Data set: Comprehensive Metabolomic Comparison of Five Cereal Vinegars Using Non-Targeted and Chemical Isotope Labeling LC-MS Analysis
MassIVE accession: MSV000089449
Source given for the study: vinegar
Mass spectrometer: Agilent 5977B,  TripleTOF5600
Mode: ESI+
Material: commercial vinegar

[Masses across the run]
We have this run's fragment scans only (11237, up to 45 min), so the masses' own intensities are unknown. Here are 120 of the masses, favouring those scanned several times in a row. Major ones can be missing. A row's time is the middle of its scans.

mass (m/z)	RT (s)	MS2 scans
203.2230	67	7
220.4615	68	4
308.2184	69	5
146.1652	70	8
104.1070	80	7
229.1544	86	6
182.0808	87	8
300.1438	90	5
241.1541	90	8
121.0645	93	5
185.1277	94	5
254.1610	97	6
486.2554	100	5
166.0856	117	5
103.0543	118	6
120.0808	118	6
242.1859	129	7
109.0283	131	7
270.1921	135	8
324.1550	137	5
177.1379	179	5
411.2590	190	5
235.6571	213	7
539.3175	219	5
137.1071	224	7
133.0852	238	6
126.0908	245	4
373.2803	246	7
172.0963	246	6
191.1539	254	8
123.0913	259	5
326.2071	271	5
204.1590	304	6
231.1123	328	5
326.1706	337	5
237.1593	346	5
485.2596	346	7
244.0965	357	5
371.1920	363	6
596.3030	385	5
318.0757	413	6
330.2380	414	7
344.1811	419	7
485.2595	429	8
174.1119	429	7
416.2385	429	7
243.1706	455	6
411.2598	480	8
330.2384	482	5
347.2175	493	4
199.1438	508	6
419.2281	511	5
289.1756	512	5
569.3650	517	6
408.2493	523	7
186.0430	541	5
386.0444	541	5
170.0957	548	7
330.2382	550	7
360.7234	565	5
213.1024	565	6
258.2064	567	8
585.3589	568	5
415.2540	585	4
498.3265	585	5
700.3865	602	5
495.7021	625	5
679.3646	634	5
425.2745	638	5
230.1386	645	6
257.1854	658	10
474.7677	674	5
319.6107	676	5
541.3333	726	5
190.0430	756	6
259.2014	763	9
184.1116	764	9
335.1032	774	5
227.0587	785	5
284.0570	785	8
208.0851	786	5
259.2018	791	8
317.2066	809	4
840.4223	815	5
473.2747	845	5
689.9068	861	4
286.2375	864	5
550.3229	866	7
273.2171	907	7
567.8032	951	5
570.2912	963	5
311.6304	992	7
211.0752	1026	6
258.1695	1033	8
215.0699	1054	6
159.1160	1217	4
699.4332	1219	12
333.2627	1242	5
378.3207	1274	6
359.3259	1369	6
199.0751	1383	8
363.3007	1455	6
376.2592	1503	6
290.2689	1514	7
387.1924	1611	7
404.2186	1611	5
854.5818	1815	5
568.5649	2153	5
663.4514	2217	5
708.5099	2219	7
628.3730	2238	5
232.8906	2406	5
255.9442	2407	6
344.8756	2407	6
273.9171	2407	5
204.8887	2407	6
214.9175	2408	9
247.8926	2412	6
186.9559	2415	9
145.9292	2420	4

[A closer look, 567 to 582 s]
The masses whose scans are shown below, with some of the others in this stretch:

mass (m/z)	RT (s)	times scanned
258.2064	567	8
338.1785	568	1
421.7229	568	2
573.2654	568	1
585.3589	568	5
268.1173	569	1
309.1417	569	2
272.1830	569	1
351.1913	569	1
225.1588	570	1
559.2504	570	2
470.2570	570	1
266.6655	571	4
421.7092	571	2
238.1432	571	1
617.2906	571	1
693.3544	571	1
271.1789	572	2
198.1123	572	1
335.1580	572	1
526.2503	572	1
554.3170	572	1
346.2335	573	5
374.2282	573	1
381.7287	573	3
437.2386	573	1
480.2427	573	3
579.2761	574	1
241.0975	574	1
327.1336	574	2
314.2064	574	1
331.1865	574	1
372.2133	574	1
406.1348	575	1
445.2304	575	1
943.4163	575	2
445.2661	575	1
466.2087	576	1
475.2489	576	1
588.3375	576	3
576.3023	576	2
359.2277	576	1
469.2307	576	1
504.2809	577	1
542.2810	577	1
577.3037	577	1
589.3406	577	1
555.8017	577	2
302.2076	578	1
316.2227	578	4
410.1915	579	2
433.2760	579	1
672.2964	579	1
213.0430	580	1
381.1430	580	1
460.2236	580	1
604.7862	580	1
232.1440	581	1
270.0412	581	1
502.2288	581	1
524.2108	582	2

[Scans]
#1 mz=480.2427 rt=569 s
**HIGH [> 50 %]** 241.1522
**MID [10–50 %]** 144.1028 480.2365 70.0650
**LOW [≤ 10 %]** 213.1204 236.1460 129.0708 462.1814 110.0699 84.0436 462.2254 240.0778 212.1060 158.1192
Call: Likely formula C22H33N5O7 ([M+H]+, ion C22H34N5O7+). A better scan would help confirm this. Estimated probability 0.84.

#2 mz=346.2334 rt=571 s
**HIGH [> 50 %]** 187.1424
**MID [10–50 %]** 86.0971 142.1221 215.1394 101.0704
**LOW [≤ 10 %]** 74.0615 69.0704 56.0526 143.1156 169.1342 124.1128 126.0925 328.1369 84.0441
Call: Peaks explained: 215.1394 C10H19N2O3+, 142.1221 C8H16NO+, 86.0971 C5H12N+. Ion formula C16H32N3O5+; adduct and structure open.

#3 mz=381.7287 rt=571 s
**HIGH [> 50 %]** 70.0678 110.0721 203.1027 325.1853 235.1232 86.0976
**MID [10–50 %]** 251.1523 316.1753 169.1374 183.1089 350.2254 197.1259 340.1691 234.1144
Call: Small ions: 86.0976 C5H12N+. No formula scored well. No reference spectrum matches.

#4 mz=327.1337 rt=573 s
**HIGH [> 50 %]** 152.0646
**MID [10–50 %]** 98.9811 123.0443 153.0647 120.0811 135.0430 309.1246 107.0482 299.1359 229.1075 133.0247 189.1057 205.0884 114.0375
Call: Neutral losses: H2O to 309.1246. Best ion formula, uncertain: C18H19N2O4+. A better scan would help confirm this.

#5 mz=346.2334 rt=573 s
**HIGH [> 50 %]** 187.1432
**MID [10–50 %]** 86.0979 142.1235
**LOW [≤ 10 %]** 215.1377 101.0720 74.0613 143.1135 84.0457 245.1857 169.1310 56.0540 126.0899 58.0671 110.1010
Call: [M+H]+ of C16H31N3O5; a weak lead is Thr-Ile-Leu, CCC(C)C(NC(=O)C(N)C(C)O)C(=O)NC(CC(C)C)C(=O)O or something close to it. Estimated probability 0.51. Likely class: Polypeptides. A better scan would help confirm this.
Possible structures for C16H31N3O5 [M+H]+ (probability): 0.08 Thr-Ile-Leu, CCC(C)C(NC(=O)C(N)C(C)O)C(=O)NC(CC(C)C)C(=O)O | 0.04 Thr-Ile-Ile, CCC(C)C(NC(=O)C(NC(=O)C(N)C(C)O)C(C)CC)C(=O)O | 0.04 Thr-Leu-Leu, CC(C)CC(NC(=O)C(CC(C)C)NC(=O)C(N)C(C)O)C(=O)O | 0.04 Thr-Leu-Ile, CCC(C)C(NC(=O)C(CC(C)C)NC(=O)C(N)C(C)O)C(=O)O | 0.80 something else

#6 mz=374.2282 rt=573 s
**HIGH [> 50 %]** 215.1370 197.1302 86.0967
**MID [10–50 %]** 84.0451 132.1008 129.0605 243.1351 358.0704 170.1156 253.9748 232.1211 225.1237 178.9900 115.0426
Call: Assigned product ions: 243.1351 C11H19N2O4+, 225.1237 C11H17N2O3+, 197.1302 C10H17N2O2+, 86.0967 C5H12N+, 84.0451 C4H6NO+. Best ion formula, uncertain: C17H32N3O6+.

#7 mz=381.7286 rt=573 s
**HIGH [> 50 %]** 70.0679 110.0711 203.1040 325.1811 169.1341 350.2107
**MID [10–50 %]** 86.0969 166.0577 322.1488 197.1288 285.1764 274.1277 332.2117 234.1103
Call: Small ions: 110.0711 C5H8N3+, 86.0969 C5H12N+. No formula scored well. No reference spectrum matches.

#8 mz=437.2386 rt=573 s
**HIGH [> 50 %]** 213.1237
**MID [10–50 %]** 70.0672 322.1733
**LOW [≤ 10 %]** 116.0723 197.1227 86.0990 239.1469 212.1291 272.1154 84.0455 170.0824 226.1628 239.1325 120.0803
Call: Likely formula C21H32N4O6 ([M+H]+, ion C21H33N4O6+). Estimated probability 0.97. Likely class: Polypeptides.
Possible structures for C21H32N4O6 [M+H]+ (probability): 0.07 CCC(C)C(NC(=O)C1CCC(=O)N1)C(=O)N1CCCC1C(=O)N1CCCC1C(=O)O (in silico) | 0.04 CC(C)CC(NC(=O)C1CCC(=O)N1)C(=O)N1CCCC1C(=O)N1CCCC1C(=O)O (in silico) | 0.89 something else

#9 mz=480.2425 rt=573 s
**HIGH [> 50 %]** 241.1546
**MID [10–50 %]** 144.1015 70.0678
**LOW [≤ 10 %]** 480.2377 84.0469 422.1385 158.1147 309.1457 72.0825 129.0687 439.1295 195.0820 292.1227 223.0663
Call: Fragments: 241.1546 C12H21N2O3+, 144.1015 C7H14NO2+. Likely formula C22H33N5O7 ([M+H]+, ion C22H34N5O7+). Estimated probability 0.91.

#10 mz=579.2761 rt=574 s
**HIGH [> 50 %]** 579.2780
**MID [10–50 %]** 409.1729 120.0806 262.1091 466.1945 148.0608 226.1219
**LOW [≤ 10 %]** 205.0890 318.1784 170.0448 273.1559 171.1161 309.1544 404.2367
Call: Small ions: 120.0806 C8H10N+. No formula scored well. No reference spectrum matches.

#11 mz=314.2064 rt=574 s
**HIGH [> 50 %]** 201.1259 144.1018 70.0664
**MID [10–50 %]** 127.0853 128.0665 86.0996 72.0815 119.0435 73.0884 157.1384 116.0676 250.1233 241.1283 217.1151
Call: Assigned product ions: 144.1018 C7H14NO2+, 72.0815 C4H10N+, 70.0664 C4H8N+. Likely formula C15H27N3O4 ([M+H]+, ion C15H28N3O4+). Estimated probability 0.82. Likely class: Carboxylic acids and derivatives.
Possible structures for C15H27N3O4 [M+H]+ (probability): 0.05 Val-Pro-Val, CC(C)C(N)C(=O)N1CCCC1C(=O)NC(C(=O)O)C(C)C | 0.03 CCC(C)C(N)C(=O)N1CCCC1C(=O)NC(C)(C)C(=O)O (in silico) | 0.03 CCC(NC(=O)C1CCCN1C(=O)C(N)C(C)CC)C(=O)O (in silico) | 0.89 something else

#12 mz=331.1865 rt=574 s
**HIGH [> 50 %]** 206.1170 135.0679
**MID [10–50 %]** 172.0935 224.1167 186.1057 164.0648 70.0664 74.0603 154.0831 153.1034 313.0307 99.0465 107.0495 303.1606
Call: Small ions: 153.1034 C8H13N2O+, 74.0603 C3H8NO+. No formula scored well. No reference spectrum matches.

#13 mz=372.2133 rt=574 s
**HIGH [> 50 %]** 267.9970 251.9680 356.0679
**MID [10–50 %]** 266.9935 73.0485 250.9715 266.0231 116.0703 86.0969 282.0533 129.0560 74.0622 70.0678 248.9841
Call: Ion formula C17H30N3O6+; adduct and structure open. A better scan would help confirm this. Much of the strong signal is not assigned to this ion.

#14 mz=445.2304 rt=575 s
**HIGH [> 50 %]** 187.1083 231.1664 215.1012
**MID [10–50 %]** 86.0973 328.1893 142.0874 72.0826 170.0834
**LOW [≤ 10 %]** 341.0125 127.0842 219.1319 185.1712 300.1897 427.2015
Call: Small ions: 142.0874 C7H12NO2+, 86.0973 C5H12N+. No formula scored well. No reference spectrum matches.

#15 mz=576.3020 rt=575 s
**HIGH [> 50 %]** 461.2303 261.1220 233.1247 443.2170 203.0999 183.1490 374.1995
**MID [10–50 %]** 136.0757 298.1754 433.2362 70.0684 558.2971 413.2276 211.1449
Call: Likely formula C28H41N5O8 ([M+H]+, ion C28H42N5O8+). Estimated probability 0.87. Likely class: Polypeptides. A better scan would help confirm this.

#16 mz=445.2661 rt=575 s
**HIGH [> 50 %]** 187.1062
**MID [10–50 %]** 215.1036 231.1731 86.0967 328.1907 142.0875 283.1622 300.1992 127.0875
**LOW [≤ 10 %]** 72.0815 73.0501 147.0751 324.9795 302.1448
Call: Assigned ions: 283.1622 C9H23N4O6+, 215.1036 C9H15N2O4+, 142.0875 C7H12NO2+, 86.0967 C5H12N+. Likely formula C20H36N4O7 ([M+H]+, ion C20H37N4O7+). Estimated probability 0.97. Likely class: Polypeptides.

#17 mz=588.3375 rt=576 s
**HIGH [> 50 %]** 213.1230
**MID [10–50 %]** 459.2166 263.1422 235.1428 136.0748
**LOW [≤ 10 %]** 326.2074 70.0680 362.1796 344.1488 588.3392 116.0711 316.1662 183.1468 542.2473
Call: Fragment formulas: 344.1488 C19H22NO5+, 326.2074 C16H28N3O4+, 213.1230 C10H17N2O3+. Likely formula C30H45N5O7 ([M+H]+, ion C30H46N5O7+). Estimated probability 0.95. Likely class: Polypeptides.
Possible structures for C30H45N5O7 [M+H]+ (probability): 0.14 CCC(C)C(NC(=O)C(NC(=O)C(N)Cc1ccc(O)cc1)C(C)C)C(=O)N1CCCC1C(=O)N1CCCC1C(=O)O (in silico) | 0.07 CC(C)CC(NC(=O)C(NC(=O)C(N)Cc1ccc(O)cc1)C(C)C)C(=O)N1CCCC1C(=O)N1CCCC1C(=O)O (in silico) | 0.79 something else

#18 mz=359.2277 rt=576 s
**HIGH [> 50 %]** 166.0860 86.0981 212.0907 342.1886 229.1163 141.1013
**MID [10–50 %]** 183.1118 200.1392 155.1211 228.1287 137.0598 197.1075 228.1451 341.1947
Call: Assigned ions: 200.1392 C9H18N3O2+, 166.0860 C9H12NO2+. Best ion formula, uncertain: C16H31N4O5+.

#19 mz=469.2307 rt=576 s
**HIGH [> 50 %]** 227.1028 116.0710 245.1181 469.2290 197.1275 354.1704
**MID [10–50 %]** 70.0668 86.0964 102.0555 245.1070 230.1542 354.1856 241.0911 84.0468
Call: Small ions: 116.0710 C5H10NO2+, 102.0555 C4H8NO2+, 86.0964 C5H12N+. No formula scored well. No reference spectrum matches.

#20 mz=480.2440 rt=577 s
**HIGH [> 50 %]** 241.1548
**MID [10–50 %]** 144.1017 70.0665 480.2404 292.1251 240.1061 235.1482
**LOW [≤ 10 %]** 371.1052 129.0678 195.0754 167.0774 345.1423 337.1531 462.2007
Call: Assigned ions: 345.1423 C13H21N4O7+, 292.1251 C9H18N5O6+, 241.1548 C12H21N2O3+, 235.1482 C18H19+, 144.1017 C7H14NO2+. Likely formula C22H33N5O7 ([M+H]+, ion C22H34N5O7+). Estimated probability 0.87.

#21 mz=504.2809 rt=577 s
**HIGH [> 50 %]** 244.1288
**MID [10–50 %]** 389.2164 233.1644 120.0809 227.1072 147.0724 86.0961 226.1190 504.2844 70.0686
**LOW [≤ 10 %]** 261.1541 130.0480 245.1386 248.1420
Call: Fragments: 389.2164 C20H29N4O4+, 244.1288 C10H18N3O4+. Ion formula C25H38N5O6+; adduct and structure open. Estimated probability 0.99.

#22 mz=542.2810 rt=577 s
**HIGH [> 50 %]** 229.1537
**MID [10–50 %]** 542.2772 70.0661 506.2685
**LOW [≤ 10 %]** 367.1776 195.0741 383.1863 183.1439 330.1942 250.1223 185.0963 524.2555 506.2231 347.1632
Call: Assigned ions: 367.1776 C19H27O7+, 330.1942 C17H24N5O2+, 250.1223 C17H16NO+, 185.0963 C13H13O+, 70.0661 C4H8N+. Best ion formula, uncertain: C24H40N5O9+. Estimated probability 0.54.
Possible structures for C24H39N5O9 [M+H]+ (probability): 0.08 CC(C)CC(NC(=O)C1CCCN1C(=O)C(CC(=O)O)NC(=O)C1CCCN1C(=O)C(N)C(C)O)C(=O)O (in silico) | 0.05 CCC(C)C(NC(=O)C1CCCN1C(=O)C(CC(=O)O)NC(=O)C(NC(=O)C1CCCN1)C(C)O)C(=O)O (in silico) | 0.87 something else

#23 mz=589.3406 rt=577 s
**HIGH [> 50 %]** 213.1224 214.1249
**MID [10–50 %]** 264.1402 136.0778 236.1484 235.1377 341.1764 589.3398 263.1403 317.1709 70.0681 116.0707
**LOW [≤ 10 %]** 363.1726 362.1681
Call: Likely formula C30H45N5O7 ([M+H]+, ion C30H46N5O7+). Estimated probability 0.89. Likely class: Polypeptides. The selected precursor is its M+1 isotope peak.

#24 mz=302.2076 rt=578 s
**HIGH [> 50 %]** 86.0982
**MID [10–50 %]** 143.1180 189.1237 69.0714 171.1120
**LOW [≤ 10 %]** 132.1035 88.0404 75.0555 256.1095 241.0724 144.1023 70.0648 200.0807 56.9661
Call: Ion formula C14H28N3O4+; adduct and structure open. A better scan would help confirm this. Much of the strong signal is not assigned to this ion.

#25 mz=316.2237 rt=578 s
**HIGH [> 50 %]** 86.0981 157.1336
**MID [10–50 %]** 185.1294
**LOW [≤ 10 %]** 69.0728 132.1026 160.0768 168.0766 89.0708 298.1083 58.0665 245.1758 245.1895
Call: Assigned product ions: 185.1294 C9H17N2O2+, 157.1336 C8H17N2O+, 132.1026 C6H14NO2+. Likely formula C15H29N3O4 ([M+H]+, ion C15H30N3O4+). Estimated probability 0.96.

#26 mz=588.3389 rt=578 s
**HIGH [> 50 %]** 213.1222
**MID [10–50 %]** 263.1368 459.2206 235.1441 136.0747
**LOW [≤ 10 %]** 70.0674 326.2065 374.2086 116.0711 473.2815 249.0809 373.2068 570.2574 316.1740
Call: Peaks explained: 326.2065 C16H28N3O4+, 235.1441 C13H19N2O2+. Likely formula C30H45N5O7 ([M+H]+, ion C30H46N5O7+). Estimated probability 0.97. Likely class: Polypeptides.
Possible structures for C30H45N5O7 [M+H]+ (probability): 0.14 CCC(C)C(NC(=O)C(NC(=O)C(N)Cc1ccc(O)cc1)C(C)C)C(=O)N1CCCC1C(=O)N1CCCC1C(=O)O (in silico) | 0.07 CC(C)CC(NC(=O)C(NC(=O)C(N)Cc1ccc(O)cc1)C(C)C)C(=O)N1CCCC1C(=O)N1CCCC1C(=O)O (in silico) | 0.79 something else

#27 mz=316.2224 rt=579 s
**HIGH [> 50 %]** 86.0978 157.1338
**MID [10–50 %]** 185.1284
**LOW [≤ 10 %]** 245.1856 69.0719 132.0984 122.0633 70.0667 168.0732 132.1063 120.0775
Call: Likely formula C15H29N3O4 ([M+H]+, ion C15H30N3O4+). A better scan would help confirm this. Estimated probability 0.89.

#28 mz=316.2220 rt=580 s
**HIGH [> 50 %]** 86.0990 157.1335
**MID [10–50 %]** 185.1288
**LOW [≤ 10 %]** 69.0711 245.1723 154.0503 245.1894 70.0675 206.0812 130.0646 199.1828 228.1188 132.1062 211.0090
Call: Fragments: 185.1288 C9H17N2O2+, 157.1335 C8H17N2O+, 69.0711 C5H9+. Likely formula C15H29N3O4 ([M+H]+, ion C15H30N3O4+). Much of the strong signal is not assigned to this ion.

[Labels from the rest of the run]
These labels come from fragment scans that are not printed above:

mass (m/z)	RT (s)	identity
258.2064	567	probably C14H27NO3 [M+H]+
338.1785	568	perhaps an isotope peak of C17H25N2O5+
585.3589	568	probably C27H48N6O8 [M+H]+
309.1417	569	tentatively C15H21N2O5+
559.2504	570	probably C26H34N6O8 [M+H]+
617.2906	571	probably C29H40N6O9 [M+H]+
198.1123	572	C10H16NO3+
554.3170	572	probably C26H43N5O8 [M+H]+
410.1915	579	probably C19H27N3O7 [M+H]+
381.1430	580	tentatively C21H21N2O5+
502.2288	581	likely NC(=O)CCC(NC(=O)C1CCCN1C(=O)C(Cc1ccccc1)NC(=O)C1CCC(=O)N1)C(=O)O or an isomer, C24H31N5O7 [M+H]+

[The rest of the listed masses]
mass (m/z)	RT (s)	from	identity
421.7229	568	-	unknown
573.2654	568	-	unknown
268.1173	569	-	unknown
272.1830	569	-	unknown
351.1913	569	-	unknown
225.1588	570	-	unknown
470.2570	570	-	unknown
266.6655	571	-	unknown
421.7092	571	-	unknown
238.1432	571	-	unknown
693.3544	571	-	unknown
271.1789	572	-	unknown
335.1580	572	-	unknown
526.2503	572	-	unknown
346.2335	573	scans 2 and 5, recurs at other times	tentatively Thr-Ile-Leu or an isomer, C16H31N3O5 [M+H]+ (perhaps background, or a peak's tail)
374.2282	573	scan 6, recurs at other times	tentatively C17H32N3O6+ (perhaps background, or a peak's tail)
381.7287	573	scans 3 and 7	unknown
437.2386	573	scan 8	probably C21H32N4O6 [M+H]+
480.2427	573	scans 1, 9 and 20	probably C22H33N5O7 [M+H]+
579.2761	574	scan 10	unknown
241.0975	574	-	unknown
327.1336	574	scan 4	tentatively C18H19N2O4+
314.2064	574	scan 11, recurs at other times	probably C15H27N3O4 [M+H]+ (perhaps background, or a peak's tail)
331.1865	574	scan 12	unknown
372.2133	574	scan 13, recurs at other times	probably C17H30N3O6+ (the spectrum may be mixed) (perhaps background, or a peak's tail)
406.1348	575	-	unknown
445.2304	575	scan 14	unknown
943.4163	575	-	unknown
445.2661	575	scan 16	probably C20H36N4O7 [M+H]+
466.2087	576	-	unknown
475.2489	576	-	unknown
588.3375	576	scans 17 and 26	probably C30H45N5O7 [M+H]+
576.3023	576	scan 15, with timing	probably C28H41N5O8 [M+H]+, though it may just be [M+Na]+ of the molecule that gives 554.3170 (C26H43N5O8)
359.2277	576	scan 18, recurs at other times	tentatively C16H31N4O5+ (perhaps background, or a peak's tail)
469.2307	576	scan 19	unknown
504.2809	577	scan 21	C25H38N5O6+
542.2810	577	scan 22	tentatively C24H40N5O9+
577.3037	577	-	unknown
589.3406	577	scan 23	perhaps an isotope peak of C30H46N5O7+
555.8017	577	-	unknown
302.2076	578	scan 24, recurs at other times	probably C14H28N3O4+ (the spectrum may be mixed) (perhaps background, or a peak's tail)
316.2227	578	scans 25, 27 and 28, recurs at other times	probably C15H29N3O4 [M+H]+ (perhaps background, or a peak's tail)
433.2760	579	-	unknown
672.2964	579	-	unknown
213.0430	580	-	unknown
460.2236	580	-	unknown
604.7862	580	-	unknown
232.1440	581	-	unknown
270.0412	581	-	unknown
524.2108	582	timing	probably [M+Na]+ of the molecule that gives 502.2288 (C24H31N5O7)

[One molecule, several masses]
- At 581 s, 2 masses probably come from one molecule, likely NC(=O)CCC(NC(=O)C1CCCN1C(=O)C(Cc1ccccc1)NC(=O)C1CCC(=O)N1)C(=O)O or an isomer (C24H31N5O7): 502.2288 [M+H]+ and 524.2108 [M+Na]+.